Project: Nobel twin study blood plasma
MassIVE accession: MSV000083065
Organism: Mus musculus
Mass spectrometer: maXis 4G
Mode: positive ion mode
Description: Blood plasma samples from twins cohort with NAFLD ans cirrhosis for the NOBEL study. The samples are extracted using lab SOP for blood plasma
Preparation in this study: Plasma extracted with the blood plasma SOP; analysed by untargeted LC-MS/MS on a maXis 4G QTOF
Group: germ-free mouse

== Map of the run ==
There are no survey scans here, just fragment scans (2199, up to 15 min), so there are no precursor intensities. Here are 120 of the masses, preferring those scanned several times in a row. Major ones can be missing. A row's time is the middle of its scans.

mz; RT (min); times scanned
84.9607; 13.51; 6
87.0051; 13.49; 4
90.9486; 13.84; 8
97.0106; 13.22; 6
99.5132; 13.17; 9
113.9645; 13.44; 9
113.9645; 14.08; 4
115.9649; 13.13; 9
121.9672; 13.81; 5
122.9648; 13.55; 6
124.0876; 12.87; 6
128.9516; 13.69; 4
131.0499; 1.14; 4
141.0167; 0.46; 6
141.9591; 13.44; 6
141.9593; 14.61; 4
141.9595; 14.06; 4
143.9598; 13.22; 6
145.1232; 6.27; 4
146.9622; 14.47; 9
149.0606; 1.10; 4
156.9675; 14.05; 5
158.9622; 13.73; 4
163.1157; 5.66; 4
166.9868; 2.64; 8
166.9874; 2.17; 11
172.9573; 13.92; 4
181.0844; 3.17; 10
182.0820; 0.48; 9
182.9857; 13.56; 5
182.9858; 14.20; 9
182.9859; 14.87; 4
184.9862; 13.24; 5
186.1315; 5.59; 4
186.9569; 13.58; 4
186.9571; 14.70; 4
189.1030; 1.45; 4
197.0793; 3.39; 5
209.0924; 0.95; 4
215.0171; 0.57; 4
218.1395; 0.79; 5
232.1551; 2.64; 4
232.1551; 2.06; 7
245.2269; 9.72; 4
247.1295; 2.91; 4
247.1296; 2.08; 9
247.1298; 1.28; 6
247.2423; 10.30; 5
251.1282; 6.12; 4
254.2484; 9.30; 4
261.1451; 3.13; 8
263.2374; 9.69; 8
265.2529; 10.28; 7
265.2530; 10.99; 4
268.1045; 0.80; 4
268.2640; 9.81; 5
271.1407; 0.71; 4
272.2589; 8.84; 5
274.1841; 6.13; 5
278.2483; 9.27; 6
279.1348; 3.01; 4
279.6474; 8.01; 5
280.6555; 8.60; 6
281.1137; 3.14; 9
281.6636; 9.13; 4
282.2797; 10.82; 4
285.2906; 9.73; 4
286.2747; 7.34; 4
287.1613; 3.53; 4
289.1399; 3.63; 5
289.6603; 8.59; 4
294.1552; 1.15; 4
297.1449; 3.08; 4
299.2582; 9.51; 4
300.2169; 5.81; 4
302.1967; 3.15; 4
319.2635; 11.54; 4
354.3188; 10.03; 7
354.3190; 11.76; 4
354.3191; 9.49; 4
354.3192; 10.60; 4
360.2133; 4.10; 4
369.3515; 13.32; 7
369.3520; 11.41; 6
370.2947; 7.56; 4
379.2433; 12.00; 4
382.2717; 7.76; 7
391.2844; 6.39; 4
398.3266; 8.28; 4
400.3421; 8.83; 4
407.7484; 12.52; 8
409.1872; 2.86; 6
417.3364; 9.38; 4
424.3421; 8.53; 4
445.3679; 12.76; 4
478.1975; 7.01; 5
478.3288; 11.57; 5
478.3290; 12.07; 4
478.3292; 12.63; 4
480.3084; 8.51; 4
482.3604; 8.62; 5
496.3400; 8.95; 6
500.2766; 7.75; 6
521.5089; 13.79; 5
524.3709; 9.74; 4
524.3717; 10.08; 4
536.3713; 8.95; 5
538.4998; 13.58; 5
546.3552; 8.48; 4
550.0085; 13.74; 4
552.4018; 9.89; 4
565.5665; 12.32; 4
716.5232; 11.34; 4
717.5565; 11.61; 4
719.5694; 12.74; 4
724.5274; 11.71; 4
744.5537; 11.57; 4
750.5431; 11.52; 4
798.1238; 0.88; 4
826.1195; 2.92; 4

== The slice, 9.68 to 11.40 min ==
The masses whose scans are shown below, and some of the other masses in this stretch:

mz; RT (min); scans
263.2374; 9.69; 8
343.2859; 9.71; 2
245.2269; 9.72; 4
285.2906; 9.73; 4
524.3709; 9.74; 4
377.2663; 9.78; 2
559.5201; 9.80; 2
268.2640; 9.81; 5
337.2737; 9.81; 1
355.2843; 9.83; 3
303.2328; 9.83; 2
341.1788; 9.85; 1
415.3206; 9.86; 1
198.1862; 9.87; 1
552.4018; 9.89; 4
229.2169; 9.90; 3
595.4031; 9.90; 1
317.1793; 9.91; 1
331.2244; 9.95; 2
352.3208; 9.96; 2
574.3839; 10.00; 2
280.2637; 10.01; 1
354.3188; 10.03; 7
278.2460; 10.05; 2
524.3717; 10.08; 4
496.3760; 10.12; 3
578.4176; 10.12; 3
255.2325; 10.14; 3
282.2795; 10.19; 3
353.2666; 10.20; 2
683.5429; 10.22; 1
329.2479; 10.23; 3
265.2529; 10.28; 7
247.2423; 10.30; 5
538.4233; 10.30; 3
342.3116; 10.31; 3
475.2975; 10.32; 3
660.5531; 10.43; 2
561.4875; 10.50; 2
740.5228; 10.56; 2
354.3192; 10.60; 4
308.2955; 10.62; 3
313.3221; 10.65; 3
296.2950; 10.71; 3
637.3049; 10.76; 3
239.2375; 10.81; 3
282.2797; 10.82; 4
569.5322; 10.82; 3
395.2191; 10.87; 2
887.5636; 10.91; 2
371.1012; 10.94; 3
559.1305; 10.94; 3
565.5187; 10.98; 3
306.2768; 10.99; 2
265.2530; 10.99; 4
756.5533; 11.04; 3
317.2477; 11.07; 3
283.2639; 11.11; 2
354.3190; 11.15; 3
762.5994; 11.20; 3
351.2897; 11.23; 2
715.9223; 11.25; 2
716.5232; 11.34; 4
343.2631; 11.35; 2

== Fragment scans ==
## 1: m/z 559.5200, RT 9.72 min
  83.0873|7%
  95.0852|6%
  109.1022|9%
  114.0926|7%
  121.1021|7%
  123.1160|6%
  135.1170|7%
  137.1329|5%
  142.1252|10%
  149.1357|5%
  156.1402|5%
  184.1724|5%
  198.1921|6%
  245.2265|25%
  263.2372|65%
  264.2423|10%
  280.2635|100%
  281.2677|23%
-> The ion is C36H67N2O2+. Another ion of the same compound would help confirm this.

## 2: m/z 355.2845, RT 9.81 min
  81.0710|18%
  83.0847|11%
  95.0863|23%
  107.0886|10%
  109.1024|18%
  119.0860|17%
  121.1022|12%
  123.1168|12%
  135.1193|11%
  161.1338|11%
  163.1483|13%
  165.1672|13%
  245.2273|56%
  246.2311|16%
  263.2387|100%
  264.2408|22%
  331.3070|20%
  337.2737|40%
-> Ion C21H39O4+, likely [M+H]+ of C21H38O4; structure open. Likely class: Fatty Acyls.
Assigned peaks:
  81.0710: C6H9+
  95.0863: C7H11+
  109.1024: C8H13+
  119.0860: C9H11+
  121.1022: C9H13+
  123.1168: C9H15+
  161.1338: C12H17+
  163.1483: C12H19+
  245.2273: C18H29+
  263.2387: C18H31O+

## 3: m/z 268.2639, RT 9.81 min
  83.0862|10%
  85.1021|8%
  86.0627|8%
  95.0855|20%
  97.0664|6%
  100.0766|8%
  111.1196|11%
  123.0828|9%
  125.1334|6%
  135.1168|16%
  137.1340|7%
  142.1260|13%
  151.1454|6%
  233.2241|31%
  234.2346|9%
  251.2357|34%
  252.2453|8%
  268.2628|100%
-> Fragments with one fitting formula: 137.1340 C10H17+, 125.1334 C9H17+, 100.0766 C5H10NO+, 95.0855 C7H11+, 85.1021 C6H13+, 83.0862 C6H11+.

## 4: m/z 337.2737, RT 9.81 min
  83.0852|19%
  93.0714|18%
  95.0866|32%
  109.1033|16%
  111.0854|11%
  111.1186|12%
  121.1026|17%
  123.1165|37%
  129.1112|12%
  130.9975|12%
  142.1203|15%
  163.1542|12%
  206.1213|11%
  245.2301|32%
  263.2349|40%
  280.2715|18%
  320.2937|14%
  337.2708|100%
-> Fragments with one fitting formula: 121.1026 C9H13+, 95.0866 C7H11+, 83.0852 C6H11+.

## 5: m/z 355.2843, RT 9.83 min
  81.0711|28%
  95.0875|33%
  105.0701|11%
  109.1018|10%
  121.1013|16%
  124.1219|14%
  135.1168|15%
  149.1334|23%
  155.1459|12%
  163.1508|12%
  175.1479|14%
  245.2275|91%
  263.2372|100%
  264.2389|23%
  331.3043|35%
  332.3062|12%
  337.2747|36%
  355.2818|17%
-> Level 3: C21H38O4 | [M+H]+ | MG 18:2 or isomer.
Assigned peaks:
  81.0711: C6H9+
  105.0701: C8H9+
  109.1018: C8H13+
  121.1013: C9H13+
  135.1168: C10H15+
  149.1334: C11H17+
  245.2275: C18H29+
  263.2372: C18H31O+
  337.2747: C21H37O3+

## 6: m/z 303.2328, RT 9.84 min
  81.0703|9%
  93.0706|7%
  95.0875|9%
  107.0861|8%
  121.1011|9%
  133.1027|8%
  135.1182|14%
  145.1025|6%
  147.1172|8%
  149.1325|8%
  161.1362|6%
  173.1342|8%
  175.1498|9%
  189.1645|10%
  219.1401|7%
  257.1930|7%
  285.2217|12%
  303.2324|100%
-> The ion is C20H31O2+.
Assigned peaks:
  81.0703: C6H9+
  93.0706: C7H9+
  107.0861: C8H11+
  121.1011: C9H13+
  133.1027: C10H13+
  135.1182: C10H15+
  145.1025: C11H13+
  147.1172: C11H15+
  149.1325: C11H17+
  173.1342: C13H17+
  175.1498: C13H19+
  189.1645: C14H21+
  219.1401: C14H19O2+
  285.2217: C20H29O+
  303.2324: C20H31O2+ (precursor)

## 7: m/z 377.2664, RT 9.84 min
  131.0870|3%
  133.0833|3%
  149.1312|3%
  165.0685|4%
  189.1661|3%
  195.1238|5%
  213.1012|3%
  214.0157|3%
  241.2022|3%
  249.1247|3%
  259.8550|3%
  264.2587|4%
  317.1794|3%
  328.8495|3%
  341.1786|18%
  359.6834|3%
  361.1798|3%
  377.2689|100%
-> Comes out with scan 5, and the two masses fit one molecule, C21H38O4, as [M+H]+ there and [M+Na]+ here. The ion is then C21H38NaO4+.

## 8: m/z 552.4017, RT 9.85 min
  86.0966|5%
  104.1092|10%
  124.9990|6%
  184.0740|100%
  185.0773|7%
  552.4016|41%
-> Tentatively the lipid LPC 20:0 (C28H58NO7P, [M+H]+). A better scan would help confirm this.
Assigned peaks:
  86.0966: C5H12N+
  184.0740: C5H15NO4P+
  552.4016: C28H59NO7P+ (precursor)

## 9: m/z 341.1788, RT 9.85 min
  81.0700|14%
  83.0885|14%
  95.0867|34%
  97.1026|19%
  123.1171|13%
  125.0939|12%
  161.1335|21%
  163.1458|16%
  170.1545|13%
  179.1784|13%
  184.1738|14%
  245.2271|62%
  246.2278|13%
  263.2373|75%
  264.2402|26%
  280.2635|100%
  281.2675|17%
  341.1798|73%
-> Fragments with one fitting formula: 161.1335 C12H17+, 123.1171 C9H15+, 97.1026 C7H13+, 95.0867 C7H11+, 81.0700 C6H9+.

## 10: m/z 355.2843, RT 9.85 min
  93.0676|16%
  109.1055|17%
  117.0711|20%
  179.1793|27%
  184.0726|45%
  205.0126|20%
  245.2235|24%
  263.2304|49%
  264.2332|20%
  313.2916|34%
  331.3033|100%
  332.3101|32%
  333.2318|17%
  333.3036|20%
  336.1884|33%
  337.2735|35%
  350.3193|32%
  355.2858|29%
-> Fragments with one fitting formula: 117.0711 C9H9+.

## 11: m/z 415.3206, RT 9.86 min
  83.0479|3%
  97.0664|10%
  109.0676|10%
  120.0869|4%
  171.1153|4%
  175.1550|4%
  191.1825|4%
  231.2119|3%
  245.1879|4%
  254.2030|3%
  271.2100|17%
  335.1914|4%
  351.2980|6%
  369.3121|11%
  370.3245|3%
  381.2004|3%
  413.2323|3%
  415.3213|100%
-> The ion is C27H43O3+.

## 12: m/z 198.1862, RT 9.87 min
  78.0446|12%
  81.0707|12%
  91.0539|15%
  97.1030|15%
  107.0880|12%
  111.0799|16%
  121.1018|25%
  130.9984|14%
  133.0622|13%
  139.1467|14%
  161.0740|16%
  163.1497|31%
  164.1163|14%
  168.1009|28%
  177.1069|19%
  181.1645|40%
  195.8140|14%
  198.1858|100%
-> Best ion formula, uncertain: C12H24NO+. Much of the strong signal is not assigned to this ion.

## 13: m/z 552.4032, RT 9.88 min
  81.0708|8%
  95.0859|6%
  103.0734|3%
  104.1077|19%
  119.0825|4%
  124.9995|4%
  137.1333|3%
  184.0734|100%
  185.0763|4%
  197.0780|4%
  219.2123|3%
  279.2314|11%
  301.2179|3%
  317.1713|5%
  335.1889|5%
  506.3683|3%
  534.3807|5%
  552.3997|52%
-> Level 3: LPC 20:0 | C28H58NO7P | [M+H]+.
Assigned peaks:
  81.0708: C6H9+
  95.0859: C7H11+
  104.1077: C5H14NO+
  184.0734: C5H15NO4P+
  552.3997: C28H59NO7P+ (precursor)

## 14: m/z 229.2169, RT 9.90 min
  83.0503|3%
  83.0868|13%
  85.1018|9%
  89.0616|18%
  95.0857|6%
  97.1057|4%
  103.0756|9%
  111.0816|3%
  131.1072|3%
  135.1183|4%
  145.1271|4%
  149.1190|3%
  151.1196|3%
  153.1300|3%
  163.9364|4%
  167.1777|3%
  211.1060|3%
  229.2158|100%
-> Fragments with one fitting formula: 85.1018 C6H13+, 83.0868 C6H11+.

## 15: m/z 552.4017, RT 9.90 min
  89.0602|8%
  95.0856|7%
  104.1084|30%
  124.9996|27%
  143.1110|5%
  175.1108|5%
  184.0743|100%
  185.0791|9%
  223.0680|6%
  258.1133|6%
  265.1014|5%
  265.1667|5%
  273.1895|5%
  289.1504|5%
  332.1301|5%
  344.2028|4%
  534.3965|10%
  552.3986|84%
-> [M+H]+ of LPC 20:0, C28H58NO7P (rule-based lipid annotation).
Assigned peaks:
  95.0856: C7H11+
  104.1084: C5H14NO+
  124.9996: C2H6O4P+
  184.0743: C5H15NO4P+
  534.3965: C28H57NO6P+

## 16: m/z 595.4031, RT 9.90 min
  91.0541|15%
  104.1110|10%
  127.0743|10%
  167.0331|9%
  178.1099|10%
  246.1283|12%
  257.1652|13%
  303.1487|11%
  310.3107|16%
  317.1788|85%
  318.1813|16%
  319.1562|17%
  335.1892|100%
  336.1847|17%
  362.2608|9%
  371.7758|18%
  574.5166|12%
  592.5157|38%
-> Fragments with one fitting formula: 91.0541 C7H7+.

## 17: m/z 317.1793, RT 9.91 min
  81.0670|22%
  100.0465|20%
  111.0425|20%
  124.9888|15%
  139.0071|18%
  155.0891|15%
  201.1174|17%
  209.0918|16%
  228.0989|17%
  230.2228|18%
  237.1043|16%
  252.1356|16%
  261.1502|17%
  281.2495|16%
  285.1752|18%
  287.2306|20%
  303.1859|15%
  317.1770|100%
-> No confident match or formula.

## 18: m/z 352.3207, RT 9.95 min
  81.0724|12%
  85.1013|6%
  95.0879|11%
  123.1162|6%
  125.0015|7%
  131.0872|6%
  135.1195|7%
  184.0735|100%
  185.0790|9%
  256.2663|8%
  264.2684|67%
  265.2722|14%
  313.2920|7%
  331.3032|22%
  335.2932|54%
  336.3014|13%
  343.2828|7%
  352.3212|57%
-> Fragments with one fitting formula: 131.0872 C10H11+, 85.1013 C6H13+.

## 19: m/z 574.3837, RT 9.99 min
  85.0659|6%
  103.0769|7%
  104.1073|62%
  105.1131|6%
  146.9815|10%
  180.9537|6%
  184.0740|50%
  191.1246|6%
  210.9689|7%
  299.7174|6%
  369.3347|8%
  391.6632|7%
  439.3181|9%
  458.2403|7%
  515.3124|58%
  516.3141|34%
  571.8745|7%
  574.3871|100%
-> Probably LPC 20:0, C28H58NO7P, as [M+Na]+.
Assigned peaks:
  85.0659: C5H9O+
  103.0769: C5H11O2+
  104.1073: C5H14NO+
  515.3124: C25H49NaO7P+
  574.3871: C28H58NNaO7P+ (precursor)

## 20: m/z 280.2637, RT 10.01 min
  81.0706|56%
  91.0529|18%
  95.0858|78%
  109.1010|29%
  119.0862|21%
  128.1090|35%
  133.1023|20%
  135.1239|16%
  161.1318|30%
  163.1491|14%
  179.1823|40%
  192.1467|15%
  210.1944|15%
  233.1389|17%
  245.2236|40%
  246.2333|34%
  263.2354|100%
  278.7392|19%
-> Fragments with one fitting formula: 163.1491 C12H19+, 109.1010 C8H13+, 95.0858 C7H11+, 81.0706 C6H9+.

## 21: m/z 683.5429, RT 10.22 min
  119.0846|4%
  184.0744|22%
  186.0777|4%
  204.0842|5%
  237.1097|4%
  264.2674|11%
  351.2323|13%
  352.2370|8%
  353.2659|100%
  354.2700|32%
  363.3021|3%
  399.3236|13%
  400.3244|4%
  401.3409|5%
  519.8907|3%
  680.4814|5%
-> Best ion formula, uncertain: C38H76NaO8+. Another ion of the same compound would help confirm this.

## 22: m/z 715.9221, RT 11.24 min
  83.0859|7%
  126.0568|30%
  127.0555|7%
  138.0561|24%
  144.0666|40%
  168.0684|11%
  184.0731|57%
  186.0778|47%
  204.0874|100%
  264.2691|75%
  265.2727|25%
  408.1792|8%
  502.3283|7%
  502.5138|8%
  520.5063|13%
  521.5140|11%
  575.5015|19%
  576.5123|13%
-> Fragments with one fitting formula: 144.0666 C6H10NO3+, 138.0561 C7H8NO2+, 127.0555 C10H7+, 83.0859 C6H11+.

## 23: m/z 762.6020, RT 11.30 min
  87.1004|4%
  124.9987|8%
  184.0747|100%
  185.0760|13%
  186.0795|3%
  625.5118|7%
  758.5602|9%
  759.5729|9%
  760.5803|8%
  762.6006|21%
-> Level 3: PC 34:0 | C42H84NO8P | [M+H]+.
Assigned peaks:
  184.0747: C5H15NO4P+
  762.6006: C42H85NO8P+ (precursor)

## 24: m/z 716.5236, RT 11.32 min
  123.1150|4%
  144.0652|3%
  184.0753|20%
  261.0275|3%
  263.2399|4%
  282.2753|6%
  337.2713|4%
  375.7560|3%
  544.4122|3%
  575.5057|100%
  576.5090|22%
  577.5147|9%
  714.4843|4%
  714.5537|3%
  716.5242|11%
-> The ion is C39H75NO8P+. Likely class: Glycerophospholipids.
Assigned peaks:
  184.0753: C5H15NO4P+
  575.5057: C37H67O4+
  716.5242: C39H75NO8P+ (precursor)

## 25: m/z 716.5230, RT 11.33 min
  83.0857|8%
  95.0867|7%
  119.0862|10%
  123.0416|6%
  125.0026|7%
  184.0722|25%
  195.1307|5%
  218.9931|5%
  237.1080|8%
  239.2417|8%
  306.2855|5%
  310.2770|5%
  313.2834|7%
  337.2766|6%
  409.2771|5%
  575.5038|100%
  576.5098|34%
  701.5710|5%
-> The ion is C39H75NO8P+. Likely class: Glycerophospholipids.
Assigned peaks:
  83.0857: C6H11+
  95.0867: C7H11+
  119.0862: C9H11+
  310.2770: C19H36NO2+
  337.2766: C21H37O3+
  575.5038: C37H67O4+

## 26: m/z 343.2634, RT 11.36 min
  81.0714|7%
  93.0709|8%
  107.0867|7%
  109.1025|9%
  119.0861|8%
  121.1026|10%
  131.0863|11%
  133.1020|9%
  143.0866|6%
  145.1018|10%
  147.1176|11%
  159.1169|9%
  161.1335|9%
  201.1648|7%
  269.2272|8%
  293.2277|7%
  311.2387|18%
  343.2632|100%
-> Best ion formula, uncertain: C23H35O2+.
Assigned peaks:
  93.0709: C7H9+
  107.0867: C8H11+
  109.1025: C8H13+
  119.0861: C9H11+
  121.1026: C9H13+
  131.0863: C10H11+
  133.1020: C10H13+
  143.0866: C11H11+
  145.1018: C11H13+
  147.1176: C11H15+
  159.1169: C12H15+
  161.1335: C12H17+
  201.1648: C15H21+
  269.2272: C20H29+
  293.2277: C22H29+
  311.2387: C22H31O+
  343.2632: C23H35O2+ (precursor)

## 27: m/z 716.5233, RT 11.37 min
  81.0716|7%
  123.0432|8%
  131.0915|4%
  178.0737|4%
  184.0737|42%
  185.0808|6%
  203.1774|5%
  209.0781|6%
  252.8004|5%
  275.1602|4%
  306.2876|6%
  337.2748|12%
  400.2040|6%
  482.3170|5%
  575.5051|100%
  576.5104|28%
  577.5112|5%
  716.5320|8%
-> The ion is C39H75NO8P+.
Assigned peaks:
  184.0737: C5H15NO4P+
  337.2748: C21H37O3+
  575.5051: C37H67O4+
  716.5320: C39H75NO8P+ (precursor)

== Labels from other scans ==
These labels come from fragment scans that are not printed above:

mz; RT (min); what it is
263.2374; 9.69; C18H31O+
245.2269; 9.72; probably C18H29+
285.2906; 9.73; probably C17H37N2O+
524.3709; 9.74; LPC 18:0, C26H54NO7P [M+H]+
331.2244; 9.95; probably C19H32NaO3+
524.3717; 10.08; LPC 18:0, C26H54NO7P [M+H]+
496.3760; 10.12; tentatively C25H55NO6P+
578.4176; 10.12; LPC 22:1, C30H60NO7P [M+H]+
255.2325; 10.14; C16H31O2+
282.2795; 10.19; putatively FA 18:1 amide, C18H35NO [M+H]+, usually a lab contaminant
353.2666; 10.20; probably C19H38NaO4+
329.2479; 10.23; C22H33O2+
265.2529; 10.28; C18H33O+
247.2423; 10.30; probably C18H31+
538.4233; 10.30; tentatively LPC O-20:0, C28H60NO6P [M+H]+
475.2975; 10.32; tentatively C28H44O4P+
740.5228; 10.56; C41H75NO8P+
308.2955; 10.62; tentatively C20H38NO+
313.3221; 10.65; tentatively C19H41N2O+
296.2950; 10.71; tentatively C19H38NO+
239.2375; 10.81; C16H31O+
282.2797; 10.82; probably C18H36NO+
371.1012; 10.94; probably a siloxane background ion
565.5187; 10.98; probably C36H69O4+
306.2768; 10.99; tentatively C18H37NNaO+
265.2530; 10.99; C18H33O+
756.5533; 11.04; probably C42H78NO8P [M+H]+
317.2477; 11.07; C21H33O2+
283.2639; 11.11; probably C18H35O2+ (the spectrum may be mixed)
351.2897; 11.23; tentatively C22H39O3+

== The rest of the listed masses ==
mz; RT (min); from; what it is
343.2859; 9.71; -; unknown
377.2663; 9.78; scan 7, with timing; probably [M+Na]+ of the molecule that gives 355.2843 (tentatively MG 18:2 or an isomer)
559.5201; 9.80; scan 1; probably C36H67N2O2+
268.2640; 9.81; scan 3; unknown
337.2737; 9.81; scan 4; unknown
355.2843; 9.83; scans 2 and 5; tentatively MG 18:2 or an isomer, C21H38O4 [M+H]+
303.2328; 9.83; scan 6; C20H31O2+
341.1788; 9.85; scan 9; unknown
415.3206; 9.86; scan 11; probably C27H43O3+
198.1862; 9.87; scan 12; tentatively C12H24NO+ (the spectrum may be mixed)
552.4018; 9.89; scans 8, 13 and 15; LPC 20:0, C28H58NO7P [M+H]+
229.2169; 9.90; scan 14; unknown
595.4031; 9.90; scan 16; unknown
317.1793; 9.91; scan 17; unknown
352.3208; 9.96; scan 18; unknown
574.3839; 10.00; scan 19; likely LPC 20:0, C28H58NO7P [M+Na]+
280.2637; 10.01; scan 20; unknown
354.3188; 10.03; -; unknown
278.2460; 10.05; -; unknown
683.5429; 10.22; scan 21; tentatively C38H76NaO8+
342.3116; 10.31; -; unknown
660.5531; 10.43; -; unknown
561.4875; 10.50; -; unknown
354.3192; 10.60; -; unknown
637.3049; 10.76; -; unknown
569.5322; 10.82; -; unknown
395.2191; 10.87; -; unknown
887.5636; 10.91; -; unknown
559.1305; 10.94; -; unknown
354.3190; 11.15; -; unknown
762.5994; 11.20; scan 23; PC 34:0, C42H84NO8P [M+H]+
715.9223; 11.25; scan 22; unknown
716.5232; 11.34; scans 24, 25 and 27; C39H75NO8P+
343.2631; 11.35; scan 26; tentatively C23H35O2+

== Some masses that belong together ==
- At 9.83 min, 2 masses probably come from one molecule, tentatively MG 18:2 or an isomer (C21H38O4): 355.2843 [M+H]+ and 377.2663 [M+Na]+.